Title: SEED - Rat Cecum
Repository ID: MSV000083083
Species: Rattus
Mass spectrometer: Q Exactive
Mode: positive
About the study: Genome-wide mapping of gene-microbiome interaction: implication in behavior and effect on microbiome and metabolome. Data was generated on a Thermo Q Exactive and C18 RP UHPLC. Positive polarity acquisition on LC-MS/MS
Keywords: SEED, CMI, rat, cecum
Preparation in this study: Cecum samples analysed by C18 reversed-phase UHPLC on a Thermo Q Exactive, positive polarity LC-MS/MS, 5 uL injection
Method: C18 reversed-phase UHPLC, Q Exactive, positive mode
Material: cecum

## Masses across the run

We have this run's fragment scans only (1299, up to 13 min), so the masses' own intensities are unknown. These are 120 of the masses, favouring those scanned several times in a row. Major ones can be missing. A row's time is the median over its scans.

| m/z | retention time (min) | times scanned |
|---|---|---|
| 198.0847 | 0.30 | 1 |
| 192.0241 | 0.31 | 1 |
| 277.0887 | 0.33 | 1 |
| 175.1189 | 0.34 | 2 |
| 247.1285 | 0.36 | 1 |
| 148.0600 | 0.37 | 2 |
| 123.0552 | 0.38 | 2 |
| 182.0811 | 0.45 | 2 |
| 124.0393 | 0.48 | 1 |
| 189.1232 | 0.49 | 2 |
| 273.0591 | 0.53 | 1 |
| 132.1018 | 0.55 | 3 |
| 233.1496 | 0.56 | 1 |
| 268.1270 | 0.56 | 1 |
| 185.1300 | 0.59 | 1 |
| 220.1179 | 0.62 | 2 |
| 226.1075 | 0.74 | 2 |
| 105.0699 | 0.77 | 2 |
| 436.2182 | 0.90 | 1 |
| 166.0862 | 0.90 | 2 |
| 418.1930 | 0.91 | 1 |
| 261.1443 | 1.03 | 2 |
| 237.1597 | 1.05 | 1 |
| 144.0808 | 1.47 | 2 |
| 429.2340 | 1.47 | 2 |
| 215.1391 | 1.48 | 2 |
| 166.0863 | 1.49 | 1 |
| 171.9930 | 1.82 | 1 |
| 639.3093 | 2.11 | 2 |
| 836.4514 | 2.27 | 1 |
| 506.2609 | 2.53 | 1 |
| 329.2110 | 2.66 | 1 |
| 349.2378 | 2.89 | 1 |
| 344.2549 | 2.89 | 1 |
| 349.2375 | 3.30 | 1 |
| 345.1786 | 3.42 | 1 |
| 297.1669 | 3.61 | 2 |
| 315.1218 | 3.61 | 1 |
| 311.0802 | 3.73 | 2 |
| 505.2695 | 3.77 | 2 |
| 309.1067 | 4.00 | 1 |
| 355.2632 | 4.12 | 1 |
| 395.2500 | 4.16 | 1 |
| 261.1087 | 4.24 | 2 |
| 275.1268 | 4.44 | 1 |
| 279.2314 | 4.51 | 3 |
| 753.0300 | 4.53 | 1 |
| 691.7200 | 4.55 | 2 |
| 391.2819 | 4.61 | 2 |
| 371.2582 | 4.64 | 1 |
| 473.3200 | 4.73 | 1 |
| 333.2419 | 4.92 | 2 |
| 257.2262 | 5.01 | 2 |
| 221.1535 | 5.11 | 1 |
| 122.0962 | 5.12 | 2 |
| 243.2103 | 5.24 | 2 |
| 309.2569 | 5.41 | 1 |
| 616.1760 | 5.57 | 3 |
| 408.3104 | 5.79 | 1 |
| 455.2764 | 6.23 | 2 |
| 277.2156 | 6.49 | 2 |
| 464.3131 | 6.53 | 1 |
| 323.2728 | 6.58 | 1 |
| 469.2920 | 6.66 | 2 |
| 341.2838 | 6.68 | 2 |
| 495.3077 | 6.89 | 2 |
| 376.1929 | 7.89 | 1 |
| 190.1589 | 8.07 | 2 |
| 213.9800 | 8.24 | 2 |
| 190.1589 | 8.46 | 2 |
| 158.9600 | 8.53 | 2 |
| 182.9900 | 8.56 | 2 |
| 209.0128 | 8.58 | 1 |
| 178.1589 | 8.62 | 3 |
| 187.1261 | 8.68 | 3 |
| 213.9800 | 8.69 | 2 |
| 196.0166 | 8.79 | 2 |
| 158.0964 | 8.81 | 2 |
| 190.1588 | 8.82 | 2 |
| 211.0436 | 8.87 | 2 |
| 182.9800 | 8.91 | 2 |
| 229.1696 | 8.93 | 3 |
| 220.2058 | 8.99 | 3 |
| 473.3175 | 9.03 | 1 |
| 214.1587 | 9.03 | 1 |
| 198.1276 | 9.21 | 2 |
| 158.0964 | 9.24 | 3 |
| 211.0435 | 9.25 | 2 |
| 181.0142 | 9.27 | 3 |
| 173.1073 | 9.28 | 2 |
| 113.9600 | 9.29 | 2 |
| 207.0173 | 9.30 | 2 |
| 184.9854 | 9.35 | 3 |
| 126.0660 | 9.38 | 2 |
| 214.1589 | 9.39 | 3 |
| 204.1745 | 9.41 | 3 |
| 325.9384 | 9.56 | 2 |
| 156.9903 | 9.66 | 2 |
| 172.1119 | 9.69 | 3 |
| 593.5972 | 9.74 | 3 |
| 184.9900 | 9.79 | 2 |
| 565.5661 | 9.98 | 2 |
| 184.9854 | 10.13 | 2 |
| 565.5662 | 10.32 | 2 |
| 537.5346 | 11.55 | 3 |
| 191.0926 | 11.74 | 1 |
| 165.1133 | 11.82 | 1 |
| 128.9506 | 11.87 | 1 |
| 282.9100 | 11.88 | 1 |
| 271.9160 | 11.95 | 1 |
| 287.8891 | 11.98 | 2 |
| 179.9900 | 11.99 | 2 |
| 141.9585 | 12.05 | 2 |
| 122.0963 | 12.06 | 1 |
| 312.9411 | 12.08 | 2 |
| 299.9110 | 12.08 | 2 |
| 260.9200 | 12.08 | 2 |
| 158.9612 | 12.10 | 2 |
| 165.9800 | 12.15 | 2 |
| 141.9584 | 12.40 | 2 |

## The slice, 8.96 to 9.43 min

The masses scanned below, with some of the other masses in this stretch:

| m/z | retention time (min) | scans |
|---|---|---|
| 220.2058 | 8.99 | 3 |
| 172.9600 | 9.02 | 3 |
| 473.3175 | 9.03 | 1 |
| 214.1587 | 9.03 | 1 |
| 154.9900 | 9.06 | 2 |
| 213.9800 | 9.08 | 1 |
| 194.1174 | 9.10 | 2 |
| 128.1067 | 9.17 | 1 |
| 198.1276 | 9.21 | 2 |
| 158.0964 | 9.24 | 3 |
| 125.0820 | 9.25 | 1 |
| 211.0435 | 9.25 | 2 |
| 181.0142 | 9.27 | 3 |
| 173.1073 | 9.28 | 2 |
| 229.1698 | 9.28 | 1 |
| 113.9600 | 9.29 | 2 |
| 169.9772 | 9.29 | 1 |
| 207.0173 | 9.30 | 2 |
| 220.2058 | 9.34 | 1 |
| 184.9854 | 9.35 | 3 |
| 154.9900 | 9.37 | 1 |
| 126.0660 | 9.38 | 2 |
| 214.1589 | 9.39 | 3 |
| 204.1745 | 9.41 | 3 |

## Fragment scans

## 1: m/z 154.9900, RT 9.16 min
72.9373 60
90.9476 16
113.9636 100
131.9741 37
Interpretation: Likely inorganic or metal-containing ion.

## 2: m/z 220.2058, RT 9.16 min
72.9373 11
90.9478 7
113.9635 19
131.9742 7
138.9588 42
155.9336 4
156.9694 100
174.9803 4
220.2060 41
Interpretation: Likely inorganic or metal-containing ion.

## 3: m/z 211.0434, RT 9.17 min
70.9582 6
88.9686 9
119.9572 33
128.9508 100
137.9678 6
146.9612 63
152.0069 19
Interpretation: Likely inorganic or metal-containing ion.

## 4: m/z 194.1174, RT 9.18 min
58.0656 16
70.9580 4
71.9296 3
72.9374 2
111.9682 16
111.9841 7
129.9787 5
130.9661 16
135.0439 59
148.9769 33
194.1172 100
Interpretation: Likely formula C11H16NO2 ([M]+, ion C11H16NO2+).
Chance of each structure for C11H16NO2 [M]+:
- (4-carboxyphenyl)methyl-trimethylazanium, C[N+](C)(C)Cc1ccc(C(=O)O)cc1 (53%)
- other (47%)
Peaks:
- 194.1172 precursor
- 135.0439 C8H7O2+ loss of C3H9N
- 58.0656 C3H8N+ loss of C8H8O2

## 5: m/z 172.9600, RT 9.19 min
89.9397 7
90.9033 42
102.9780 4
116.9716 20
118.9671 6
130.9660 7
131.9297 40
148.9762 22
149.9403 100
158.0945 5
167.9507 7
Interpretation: Likely inorganic or metal-containing ion.

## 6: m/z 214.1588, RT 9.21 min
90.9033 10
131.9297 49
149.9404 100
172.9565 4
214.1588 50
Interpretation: Likely inorganic or metal-containing ion.

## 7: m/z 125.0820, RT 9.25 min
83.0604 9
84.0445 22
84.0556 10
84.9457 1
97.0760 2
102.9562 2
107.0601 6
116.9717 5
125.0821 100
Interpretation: Tentative composition C5H9N4+.

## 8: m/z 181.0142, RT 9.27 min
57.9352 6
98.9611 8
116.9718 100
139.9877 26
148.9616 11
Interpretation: Likely inorganic or metal-containing ion.

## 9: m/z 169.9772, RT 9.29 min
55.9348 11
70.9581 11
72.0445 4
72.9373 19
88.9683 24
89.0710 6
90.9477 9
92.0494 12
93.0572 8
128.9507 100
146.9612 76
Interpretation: Likely inorganic or metal-containing ion.

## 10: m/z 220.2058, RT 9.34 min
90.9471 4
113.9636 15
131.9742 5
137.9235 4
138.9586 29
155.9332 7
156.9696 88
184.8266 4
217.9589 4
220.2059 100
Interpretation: Likely inorganic or metal-containing ion.

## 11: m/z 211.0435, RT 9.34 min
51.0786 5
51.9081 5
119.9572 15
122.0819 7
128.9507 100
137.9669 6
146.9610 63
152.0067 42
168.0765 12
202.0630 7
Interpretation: Likely inorganic or metal-containing ion.

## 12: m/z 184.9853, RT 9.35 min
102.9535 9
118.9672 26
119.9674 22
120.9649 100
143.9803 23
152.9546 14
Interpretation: Likely inorganic or metal-containing ion.

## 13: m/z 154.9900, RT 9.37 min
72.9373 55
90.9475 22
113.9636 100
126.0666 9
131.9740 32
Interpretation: Likely inorganic or metal-containing ion.

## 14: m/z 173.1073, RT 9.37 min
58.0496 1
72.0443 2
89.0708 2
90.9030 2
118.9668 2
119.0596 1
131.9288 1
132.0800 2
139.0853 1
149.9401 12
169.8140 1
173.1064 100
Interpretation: Ion formula C11H13N2+; adduct and structure open. A better scan would help confirm this.

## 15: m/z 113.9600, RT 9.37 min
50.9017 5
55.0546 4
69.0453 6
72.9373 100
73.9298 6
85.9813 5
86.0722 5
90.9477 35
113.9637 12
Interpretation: Likely inorganic or metal-containing ion.

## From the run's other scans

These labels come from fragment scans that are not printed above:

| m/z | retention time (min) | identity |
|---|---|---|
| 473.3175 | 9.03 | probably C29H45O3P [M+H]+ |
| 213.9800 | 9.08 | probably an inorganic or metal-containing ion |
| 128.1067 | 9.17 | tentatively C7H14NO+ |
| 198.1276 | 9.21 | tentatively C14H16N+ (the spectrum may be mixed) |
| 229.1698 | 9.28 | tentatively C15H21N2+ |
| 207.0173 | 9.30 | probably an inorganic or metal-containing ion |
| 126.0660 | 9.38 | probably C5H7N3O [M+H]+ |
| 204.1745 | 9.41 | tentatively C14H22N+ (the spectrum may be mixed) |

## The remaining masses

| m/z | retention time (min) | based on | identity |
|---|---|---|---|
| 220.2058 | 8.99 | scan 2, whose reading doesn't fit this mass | no label |
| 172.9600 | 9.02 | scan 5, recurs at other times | probably an inorganic or metal-containing ion (perhaps background, or a peak's tail) |
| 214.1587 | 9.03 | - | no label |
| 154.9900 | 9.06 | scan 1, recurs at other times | probably an inorganic or metal-containing ion (perhaps background, or a peak's tail) |
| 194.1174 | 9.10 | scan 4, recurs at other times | probably C11H16NO2 [M]+ (perhaps background, or a peak's tail) |
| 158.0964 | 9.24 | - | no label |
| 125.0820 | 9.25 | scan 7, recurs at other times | tentatively C5H9N4+ (perhaps background, or a peak's tail) |
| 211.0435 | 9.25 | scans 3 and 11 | probably an inorganic or metal-containing ion |
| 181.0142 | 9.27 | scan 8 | probably an inorganic or metal-containing ion |
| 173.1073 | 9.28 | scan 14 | probably C11H13N2+ |
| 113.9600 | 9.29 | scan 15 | probably an inorganic or metal-containing ion |
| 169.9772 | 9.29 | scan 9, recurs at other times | probably an inorganic or metal-containing ion (perhaps background, or a peak's tail) |
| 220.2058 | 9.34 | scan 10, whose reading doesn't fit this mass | no label |
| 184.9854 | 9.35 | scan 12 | probably an inorganic or metal-containing ion |
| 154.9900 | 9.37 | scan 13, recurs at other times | probably an inorganic or metal-containing ion (perhaps background, or a peak's tail) |
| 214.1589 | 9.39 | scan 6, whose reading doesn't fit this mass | no label |